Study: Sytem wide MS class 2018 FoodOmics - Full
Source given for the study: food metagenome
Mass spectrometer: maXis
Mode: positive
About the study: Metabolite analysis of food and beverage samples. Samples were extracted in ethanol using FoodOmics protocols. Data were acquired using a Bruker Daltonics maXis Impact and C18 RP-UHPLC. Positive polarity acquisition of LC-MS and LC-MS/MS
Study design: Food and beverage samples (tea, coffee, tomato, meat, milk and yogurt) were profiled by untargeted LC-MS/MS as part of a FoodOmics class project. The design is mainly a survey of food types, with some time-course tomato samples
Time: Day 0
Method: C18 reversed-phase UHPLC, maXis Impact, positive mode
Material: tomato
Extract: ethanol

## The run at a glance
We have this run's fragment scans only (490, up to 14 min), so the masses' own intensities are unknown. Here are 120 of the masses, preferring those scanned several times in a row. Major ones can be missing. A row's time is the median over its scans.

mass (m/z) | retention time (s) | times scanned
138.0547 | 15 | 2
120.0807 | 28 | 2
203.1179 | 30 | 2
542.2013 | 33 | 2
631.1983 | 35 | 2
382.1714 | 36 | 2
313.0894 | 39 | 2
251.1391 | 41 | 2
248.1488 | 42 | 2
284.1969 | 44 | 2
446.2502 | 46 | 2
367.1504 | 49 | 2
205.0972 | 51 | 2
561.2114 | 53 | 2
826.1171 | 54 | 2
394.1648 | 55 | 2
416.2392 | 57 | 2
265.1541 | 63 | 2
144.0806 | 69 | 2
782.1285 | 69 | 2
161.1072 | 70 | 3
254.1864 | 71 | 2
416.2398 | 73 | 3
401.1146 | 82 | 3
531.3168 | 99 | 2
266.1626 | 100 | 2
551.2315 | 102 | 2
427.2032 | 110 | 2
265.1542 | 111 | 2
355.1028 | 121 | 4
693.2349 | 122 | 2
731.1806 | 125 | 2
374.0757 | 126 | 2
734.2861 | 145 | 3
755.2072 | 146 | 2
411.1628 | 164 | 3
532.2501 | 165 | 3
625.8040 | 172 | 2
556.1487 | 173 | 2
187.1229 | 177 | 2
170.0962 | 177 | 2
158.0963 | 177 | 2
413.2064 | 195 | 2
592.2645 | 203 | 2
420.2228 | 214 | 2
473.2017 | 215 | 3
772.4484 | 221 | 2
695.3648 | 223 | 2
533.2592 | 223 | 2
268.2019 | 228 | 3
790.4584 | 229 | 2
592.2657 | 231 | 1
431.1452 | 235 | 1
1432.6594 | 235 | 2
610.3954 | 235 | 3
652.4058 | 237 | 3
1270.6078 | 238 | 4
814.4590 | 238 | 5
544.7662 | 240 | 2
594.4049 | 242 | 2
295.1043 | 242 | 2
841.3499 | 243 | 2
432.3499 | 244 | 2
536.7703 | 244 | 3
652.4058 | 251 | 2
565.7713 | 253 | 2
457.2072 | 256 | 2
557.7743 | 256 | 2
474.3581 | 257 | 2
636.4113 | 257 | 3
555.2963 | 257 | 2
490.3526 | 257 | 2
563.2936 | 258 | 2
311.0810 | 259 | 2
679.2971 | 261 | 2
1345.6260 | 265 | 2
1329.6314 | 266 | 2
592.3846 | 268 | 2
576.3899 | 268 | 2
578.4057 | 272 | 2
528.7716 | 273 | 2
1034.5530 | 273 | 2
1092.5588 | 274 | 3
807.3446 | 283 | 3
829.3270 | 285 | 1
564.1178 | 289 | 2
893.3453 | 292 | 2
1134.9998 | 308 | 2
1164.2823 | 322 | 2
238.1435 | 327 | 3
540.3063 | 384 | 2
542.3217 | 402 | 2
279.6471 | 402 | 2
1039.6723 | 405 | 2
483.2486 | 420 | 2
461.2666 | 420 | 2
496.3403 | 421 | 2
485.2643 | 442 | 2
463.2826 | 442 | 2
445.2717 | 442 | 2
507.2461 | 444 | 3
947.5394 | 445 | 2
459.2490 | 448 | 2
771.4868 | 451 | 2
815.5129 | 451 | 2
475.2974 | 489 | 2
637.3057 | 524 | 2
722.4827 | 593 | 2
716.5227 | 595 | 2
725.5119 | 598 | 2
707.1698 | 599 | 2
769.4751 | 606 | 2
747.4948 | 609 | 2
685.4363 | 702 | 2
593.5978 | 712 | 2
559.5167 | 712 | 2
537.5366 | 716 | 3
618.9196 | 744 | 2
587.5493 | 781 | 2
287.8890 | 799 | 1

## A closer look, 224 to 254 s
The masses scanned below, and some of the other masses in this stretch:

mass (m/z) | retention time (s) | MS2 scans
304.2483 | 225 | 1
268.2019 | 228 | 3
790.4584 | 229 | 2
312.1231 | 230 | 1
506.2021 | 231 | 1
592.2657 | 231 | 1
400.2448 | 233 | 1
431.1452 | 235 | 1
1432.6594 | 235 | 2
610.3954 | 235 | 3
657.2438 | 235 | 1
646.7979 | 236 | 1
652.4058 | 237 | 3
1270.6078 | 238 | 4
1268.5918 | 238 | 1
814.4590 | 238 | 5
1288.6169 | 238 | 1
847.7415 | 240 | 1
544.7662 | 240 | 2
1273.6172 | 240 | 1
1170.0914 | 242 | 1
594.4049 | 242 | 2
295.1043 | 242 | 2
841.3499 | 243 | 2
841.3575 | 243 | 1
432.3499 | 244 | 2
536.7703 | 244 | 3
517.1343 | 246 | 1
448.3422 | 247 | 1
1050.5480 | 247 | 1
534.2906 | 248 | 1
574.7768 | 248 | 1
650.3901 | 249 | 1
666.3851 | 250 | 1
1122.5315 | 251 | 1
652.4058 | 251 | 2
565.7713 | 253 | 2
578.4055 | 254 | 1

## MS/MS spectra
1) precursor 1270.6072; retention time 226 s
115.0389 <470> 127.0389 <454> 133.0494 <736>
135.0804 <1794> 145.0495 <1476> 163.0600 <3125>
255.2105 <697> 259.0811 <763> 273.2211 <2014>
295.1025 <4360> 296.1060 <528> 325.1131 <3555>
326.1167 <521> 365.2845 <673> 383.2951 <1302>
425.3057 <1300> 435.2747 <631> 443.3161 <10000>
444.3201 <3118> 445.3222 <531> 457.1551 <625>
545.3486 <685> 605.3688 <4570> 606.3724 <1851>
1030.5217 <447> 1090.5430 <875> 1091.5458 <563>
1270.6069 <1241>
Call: Ion formula C58H96NO29+; adduct and structure open. (p = 0.95).
Peaks: 1270.6069 C58H96NO29+ (precursor); 1090.5430 C52H84NO23+; 457.1551 C17H29O14+; 443.3161 C28H43O4+; 435.2747 C25H39O6+; 425.3057 C28H41O3+; 383.2951 C26H39O2+; 365.2845 C26H37O+; 325.1131 C12H21O10+; 295.1025 C11H19O9+; 273.2211 C19H29O+; 259.0811 C11H15O7+; 255.2105 C19H27+; 163.0600 C6H11O5+; 145.0495 C6H9O4+; 135.0804 C9H11O+; 133.0494 C5H9O4+; 127.0389 C6H7O3+; 115.0389 C5H7O3+

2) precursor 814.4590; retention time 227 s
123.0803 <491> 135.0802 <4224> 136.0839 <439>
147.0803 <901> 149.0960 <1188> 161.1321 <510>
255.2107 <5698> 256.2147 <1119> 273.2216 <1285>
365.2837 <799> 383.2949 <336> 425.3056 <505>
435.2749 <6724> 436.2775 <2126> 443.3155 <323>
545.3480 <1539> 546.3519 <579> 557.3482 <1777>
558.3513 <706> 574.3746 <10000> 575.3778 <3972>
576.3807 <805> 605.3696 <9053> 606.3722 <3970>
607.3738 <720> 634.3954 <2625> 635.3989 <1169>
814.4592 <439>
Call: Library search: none. Formula: undetermined. Mass differences fit C6H12O6 to 634.3954. By mass alone: 161.1321 C12H17+, 149.0960 C10H13O+, 135.0802 C9H11O+.

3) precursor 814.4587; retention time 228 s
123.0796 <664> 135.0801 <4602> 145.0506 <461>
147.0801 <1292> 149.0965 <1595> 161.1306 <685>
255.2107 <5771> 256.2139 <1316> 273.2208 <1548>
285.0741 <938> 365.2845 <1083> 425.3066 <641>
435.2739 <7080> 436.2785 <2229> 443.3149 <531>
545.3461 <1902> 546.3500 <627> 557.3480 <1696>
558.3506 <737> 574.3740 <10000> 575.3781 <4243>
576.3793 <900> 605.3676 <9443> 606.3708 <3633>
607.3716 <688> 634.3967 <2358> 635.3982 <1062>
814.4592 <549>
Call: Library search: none. Formula: undetermined. Mass differences fit C6H12O6 to 634.3967. By mass alone: 149.0965 C10H13O+, 135.0801 C9H11O+.

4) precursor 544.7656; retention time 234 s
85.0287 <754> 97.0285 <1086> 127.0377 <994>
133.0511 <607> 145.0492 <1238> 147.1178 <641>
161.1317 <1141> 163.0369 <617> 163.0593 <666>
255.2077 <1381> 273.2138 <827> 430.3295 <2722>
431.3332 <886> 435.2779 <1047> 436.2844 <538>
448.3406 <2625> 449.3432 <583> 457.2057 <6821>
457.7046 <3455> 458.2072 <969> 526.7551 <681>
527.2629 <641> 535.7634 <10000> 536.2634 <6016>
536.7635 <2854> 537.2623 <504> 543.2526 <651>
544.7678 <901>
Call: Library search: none. Formula: undetermined. By mass alone: 161.1317 C12H17+, 97.0285 C5H5O2+, 85.0287 C4H5O2+.

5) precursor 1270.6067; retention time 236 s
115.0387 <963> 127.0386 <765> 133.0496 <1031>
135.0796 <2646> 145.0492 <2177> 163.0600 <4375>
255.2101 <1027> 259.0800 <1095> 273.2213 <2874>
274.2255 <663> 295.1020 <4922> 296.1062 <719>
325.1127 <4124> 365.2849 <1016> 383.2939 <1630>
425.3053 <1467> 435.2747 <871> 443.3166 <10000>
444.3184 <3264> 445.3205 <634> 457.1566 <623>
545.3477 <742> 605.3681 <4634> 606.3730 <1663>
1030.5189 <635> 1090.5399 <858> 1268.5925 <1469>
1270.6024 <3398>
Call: Ion formula C58H96NO29+; adduct and structure open. (p = 0.95).
Peaks: 1270.6024 C58H96NO29+ (precursor); 1090.5399 C52H84NO23+; 1030.5189 C50H80NO21+; 443.3166 C28H43O4+; 435.2747 C25H39O6+; 425.3053 C28H41O3+; 383.2939 C26H39O2+; 365.2849 C26H37O+; 325.1127 C12H21O10+; 295.1020 C11H19O9+; 273.2213 C19H29O+; 259.0800 C11H15O7+; 255.2101 C19H27+; 163.0600 C6H11O5+; 145.0492 C6H9O4+; 135.0796 C9H11O+; 133.0496 C5H9O4+; 127.0386 C6H7O3+; 115.0387 C5H7O3+

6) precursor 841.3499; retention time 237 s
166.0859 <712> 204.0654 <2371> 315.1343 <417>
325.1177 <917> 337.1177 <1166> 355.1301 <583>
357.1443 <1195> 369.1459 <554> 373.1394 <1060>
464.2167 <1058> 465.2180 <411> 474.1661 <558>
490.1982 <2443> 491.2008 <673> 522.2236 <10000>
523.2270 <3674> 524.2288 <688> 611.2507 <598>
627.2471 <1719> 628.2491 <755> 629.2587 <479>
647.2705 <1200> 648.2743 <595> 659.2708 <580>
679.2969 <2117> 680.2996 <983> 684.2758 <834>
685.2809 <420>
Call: Ion C41H53N4O15+, likely [M+H]+ of C41H52N4O15; structure open. (p = 0.92).
Ranked candidates for C41H52N4O15 [M+H]+: COC(=O)C1C(=O)c2c([nH]c(Cc3[nH]c(C=O)c(C)c3CCOC3OC(CO)C(O)C(O)C3O)c2C)C1c1[nH]c(CC2NC(=O)C(C(O)CO)=C2C)c(C)c1CCC(=O)O, p=0.50; COC(=O)C1C(=O)c2c([nH]c(Cc3[nH]c(C=O)c(C)c3CCO)c2C)C1c1[nH]c(CC2NC(=O)C(C(O)CO)=C2C)c(C)c1CCC(=O)OC1OC(CO)C(O)C(O)C1O (in silico), p=0.03; none of these, p=0.47
Peaks: 685.2809 C31H45N2O15+; 684.2758 C34H42N3O12+; 679.2969 C35H43N4O10+; 627.2471 C27H39N4O13+; 522.2236 C28H32N3O7+; 474.1661 C26H24N3O6+; 464.2167 C26H30N3O5+; 373.1394 C19H21N2O6+; 357.1443 C19H21N2O5+; 337.1177 C19H17N2O4+; 325.1177 C18H17N2O4+; 315.1343 C17H19N2O4+; 204.0654 C11H10NO3+; 166.0859 C9H12NO2+

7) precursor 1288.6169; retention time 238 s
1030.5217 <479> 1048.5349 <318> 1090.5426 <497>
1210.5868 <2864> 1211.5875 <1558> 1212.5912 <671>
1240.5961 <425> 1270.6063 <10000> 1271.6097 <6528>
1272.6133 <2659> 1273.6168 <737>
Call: Ion formula C58H98NO30+; adduct and structure open. Another ion of the same compound would help confirm this. (p = 0.90).
Peaks: 1271.6097 C58H97NO29+•; 1270.6063 C58H96NO29+ loss of H2O; 1240.5961 C57H94NO28+ loss of CH4O2; 1211.5875 C53H95O30+ loss of C5H3N; 1210.5868 C56H92NO27+ loss of C2H6O3

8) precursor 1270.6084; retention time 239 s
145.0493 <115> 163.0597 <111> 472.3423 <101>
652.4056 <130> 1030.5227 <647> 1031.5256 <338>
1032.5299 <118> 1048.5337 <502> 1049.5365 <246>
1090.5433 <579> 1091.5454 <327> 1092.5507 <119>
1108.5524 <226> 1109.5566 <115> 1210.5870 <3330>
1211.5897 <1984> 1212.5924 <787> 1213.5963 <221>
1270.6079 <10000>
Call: Ion C58H96NO29+, likely [M+H]+ of C58H95NO29; structure open. (p = 0.89).
Ranked candidates for C58H95NO29 [M+H]+: Esculeoside A, CC(=O)OC1CC(COC2OC(CO)C(O)C(O)C2O)CNC12OC1CC3C4CCC5CC(OC6OC(CO)C(OC7OC(CO)C(O)C(OC8OCC(O)C(O)C8O)C7OC7OC(CO)C(O)C(O)C7O)C(O)C6O)CCC5(C)C4CCC3(C)C1C2C, p=0.47; CC(=O)OC1C(OC2OC(CO)C(O)C(O)C2O)C(C)CNC12OC1CC3C4CCC5CC(OC6OC(CO)C(OC7OC(CO)C(O)C(OC8OCC(O)C(O)C8O)C7OC7OC(CO)C(O)C(O)C7O)C(O)C6O)CCC5(C)C4CCC3(C)C1C2C, p=0.09; CC(=O)OC1CC(COC2OC(CO)C(O)C(O)C2O)CNC12OC1CC3C4CCC5CC(OC6OC(CO)C(OC7OC(CO)C(OC8OCC(O)C(O)C8O)C(O)C7OC7OC(CO)C(O)C(O)C7O)C(O)C6O)CCC5(C)C4CCC3(C)C1C2C, p=0.09; CC(=O)OC1CC(COC2OC(CO)C(O)C(O)C2O)CNC12OC1CC3C4CCC5CC(OC6OC(CO)C(OC7OC(CO)C(O)C(O)C7OC7OC(CO)C(O)C(OC8OCC(O)C(O)C8O)C7O)C(O)C6O)CCC5(C)C4CCC3(C)C1C2C, p=0.06; none of these, p=0.29
Peaks: 1270.6079 C58H96NO29+ (precursor); 1211.5897 C56H93NO27+•; 1210.5870 C56H92NO27+ loss of C2H4O2; 1108.5524 C52H86NO24+; 1090.5433 C52H84NO23+; 1031.5256 C47H83O24+

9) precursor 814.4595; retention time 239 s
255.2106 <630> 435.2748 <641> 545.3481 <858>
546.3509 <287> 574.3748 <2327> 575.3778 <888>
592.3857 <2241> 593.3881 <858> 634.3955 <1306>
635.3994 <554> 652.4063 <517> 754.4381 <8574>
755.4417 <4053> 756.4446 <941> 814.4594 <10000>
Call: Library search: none. Formula: undetermined. Mass differences fit C2H4O2 to 754.4381, C6H12O6 to 634.3955.

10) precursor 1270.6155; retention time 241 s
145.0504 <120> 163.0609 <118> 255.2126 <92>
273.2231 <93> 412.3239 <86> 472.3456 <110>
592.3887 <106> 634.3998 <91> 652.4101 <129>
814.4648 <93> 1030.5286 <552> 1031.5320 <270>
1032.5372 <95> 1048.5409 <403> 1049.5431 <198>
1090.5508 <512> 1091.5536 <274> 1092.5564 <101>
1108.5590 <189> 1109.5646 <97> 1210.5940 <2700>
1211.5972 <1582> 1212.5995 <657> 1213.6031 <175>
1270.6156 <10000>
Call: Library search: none. Formula: undetermined. Mass differences fit C2H4O2 to 1210.5940, C6H12O6 to 1090.5508.

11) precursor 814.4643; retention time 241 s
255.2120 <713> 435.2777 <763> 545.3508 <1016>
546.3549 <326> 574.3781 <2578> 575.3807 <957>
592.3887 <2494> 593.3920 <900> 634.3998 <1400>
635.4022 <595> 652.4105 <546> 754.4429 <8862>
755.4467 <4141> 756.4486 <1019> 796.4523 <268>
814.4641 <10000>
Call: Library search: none. Formula: undetermined. Mass differences fit C2H4O2 to 754.4429, C6H12O6 to 634.3998.

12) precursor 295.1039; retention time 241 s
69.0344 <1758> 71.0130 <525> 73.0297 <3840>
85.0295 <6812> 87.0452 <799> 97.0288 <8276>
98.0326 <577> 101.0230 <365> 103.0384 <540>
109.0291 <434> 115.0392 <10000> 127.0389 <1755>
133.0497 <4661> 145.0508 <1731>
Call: Ion formula C11H19O9+; adduct and structure open. (p = 1.00).
Peaks: 133.0497 C5H9O4+; 127.0389 C6H7O3+; 115.0392 C5H7O3+; 109.0291 C6H5O2+; 103.0384 C4H7O3+; 97.0288 C5H5O2+; 71.0130 C3H3O2+; 69.0344 C4H5O+

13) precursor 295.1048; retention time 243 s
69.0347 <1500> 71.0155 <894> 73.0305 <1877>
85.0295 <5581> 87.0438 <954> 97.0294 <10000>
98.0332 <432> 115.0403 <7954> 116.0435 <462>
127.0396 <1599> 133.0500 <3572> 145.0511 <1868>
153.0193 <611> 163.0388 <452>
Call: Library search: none. Formula: undetermined. Mass differences fit C6H12O6 to 115.0403. By mass alone: 87.0438 C4H7O2+.

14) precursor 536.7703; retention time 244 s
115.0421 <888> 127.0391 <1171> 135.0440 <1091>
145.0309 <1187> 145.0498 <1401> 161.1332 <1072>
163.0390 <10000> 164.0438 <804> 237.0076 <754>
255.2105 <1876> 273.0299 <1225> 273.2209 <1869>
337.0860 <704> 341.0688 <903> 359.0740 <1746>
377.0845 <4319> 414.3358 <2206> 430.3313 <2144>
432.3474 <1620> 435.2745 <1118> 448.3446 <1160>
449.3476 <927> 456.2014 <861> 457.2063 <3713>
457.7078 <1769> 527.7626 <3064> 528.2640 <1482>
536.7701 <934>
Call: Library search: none. Formula: undetermined. By mass alone: 127.0391 C6H7O3+.

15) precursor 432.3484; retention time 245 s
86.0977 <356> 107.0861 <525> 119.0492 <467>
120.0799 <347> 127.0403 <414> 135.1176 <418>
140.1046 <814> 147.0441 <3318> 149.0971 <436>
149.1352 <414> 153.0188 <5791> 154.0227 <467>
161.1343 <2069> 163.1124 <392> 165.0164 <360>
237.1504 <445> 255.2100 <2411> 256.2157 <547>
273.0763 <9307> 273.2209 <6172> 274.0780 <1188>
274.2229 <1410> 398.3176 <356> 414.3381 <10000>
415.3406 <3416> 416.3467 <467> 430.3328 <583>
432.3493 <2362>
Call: Ion C27H46NO3+, likely [M+H]+ of C27H45NO3; structure open.

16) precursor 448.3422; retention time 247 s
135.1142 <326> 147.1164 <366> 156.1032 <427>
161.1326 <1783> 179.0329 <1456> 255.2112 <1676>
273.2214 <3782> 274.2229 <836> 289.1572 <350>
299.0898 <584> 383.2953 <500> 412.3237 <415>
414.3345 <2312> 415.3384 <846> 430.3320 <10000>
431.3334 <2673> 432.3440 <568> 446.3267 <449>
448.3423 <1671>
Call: Ion formula C27H46NO4+; adduct and structure open. (p = 1.00). Class: Steroids and steroid derivatives.
Peaks: 448.3423 C27H46NO4+ (precursor); 430.3320 C27H44NO3+ loss of H2O; 383.2953 C26H39O2+; 273.2214 C19H29O+; 255.2112 C19H27+; 179.0329 C9H7O4+; 161.1326 C12H17+

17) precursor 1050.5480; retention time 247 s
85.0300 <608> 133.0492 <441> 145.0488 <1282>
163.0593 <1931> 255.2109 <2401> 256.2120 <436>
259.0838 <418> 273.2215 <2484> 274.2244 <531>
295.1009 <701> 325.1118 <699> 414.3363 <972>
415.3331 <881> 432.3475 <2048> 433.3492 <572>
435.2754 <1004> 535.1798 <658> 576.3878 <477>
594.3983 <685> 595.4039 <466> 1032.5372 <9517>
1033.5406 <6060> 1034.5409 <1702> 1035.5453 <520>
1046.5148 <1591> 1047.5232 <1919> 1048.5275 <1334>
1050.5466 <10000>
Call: Ion C50H84NO22+, likely [M+H]+ of C50H83NO22; structure open. (p = 0.95).
Ranked candidates for C50H83NO22 [M+H]+: Lycoperoside H, CC1CNC2C(C)C3C(CC4C5CCC6CC(OC7OC(CO)C(OC8OC(CO)C(O)C(OC9OCC(O)C(O)C9O)C8OC8OC(CO)C(O)C(O)C8O)C(O)C7O)CCC6(C)C5CCC43C)OC2(O)C1, p=0.18; CC1CNC2(OC3CC4C5CCC6CC(OC7OC(CO)C(OC8OC(CO)C(O)C(OC9OCC(O)C(O)C9O)C8OC8OC(CO)C(O)C(O)C8O)C(O)C7O)CCC6(C)C5CCC4(C)C3C2C)C(O)C1 (in silico), p=0.15; none of these, p=0.67
Peaks: 1050.5466 C50H84NO22+ (precursor); 1033.5406 C50H83NO21+•; 1032.5372 C50H82NO21+ loss of H2O; 595.4039 C30H59O11+; 594.3983 C33H56NO8+; 432.3475 C27H46NO3+; 414.3363 C27H44NO2+; 325.1118 C12H21O10+; 295.1009 C11H19O9+; 273.2215 C19H29O+; 255.2109 C19H27+; 163.0593 C6H11O5+; 145.0488 C6H9O4+; 133.0492 C5H9O4+

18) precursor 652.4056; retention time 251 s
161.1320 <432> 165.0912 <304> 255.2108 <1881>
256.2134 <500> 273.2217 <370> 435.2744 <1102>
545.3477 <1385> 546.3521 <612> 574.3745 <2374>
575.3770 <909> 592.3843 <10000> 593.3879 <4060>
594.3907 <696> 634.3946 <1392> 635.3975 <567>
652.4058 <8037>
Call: Ion C35H58NO10+, likely [M+H]+ of C35H57NO10; structure open. (p = 0.87).
Ranked candidates for C35H57NO10 [M+H]+: CC(=O)OC1CC(CO)CNC12OC1CC3C4CCC5CC(OC6OC(CO)C(O)C(O)C6O)CCC5(C)C4CCC3(C)C1C2C (in silico), p=0.21; none of these, p=0.79
Peaks: 652.4058 C35H58NO10+ (precursor); 634.3946 C35H56NO9+ loss of H2O; 592.3843 C33H54NO8+ loss of C2H4O2; 574.3745 C33H52NO7+ loss of C2H6O3; 545.3477 C32H49O7+; 435.2744 C25H39O6+; 255.2108 C19H27+; 161.1320 C12H17+

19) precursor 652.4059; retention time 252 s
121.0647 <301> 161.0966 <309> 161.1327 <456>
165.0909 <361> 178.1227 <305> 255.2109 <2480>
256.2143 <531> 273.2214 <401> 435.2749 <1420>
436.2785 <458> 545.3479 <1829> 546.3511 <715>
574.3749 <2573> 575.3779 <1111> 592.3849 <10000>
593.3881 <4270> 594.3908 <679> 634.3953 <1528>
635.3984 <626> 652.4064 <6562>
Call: Ion C35H58NO10+, likely [M+H]+ of C35H57NO10; structure open. (p = 0.87).
Ranked candidates for C35H57NO10 [M+H]+: CC(=O)OC1CC(CO)CNC12OC1CC3C4CCC5CC(OC6OC(CO)C(O)C(O)C6O)CCC5(C)C4CCC3(C)C1C2C (in silico), p=0.21; none of these, p=0.79
Peaks: 652.4064 C35H58NO10+ (precursor); 634.3953 C35H56NO9+ loss of H2O; 592.3849 C33H54NO8+ loss of C2H4O2; 574.3749 C33H52NO7+ loss of C2H6O3; 545.3479 C32H49O7+; 435.2749 C25H39O6+; 273.2214 C19H29O+; 255.2109 C19H27+; 161.1327 C12H17+

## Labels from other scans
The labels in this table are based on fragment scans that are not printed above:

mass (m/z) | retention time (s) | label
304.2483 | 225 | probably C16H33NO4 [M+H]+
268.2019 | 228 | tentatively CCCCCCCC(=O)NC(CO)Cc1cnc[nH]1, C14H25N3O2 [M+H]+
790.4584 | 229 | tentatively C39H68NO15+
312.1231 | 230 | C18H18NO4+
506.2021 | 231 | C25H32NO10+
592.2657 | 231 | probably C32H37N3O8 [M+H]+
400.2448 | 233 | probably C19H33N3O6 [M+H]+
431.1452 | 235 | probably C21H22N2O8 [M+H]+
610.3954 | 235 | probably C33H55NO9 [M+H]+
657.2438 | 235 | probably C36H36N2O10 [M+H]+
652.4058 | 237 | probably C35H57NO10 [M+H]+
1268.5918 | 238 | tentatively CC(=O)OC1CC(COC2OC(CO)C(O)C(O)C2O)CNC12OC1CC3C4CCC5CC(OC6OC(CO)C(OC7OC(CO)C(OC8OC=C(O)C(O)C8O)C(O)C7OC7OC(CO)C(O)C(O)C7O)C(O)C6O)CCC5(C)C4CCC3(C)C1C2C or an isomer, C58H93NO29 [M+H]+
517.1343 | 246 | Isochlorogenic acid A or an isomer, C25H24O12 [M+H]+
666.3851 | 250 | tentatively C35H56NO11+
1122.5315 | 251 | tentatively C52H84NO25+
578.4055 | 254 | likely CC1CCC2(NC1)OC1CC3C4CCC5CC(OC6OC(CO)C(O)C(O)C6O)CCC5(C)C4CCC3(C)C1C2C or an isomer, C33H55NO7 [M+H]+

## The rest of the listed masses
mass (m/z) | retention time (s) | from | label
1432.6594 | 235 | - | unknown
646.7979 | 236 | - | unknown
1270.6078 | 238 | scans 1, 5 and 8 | probably C58H95NO29 [M+H]+
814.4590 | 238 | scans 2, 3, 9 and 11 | unknown
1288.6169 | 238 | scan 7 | probably C58H98NO30+
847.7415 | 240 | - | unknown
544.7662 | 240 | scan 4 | unknown
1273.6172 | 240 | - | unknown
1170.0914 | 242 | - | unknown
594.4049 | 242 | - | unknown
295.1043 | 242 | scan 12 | C11H19O9+
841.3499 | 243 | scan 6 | probably C41H52N4O15 [M+H]+
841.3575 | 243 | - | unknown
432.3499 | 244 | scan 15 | probably C27H45NO3 [M+H]+
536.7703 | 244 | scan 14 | unknown
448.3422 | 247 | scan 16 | C27H46NO4+
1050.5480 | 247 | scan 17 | probably C50H83NO22 [M+H]+
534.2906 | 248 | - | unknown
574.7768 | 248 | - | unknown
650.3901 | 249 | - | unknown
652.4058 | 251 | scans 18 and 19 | probably C35H57NO10 [M+H]+
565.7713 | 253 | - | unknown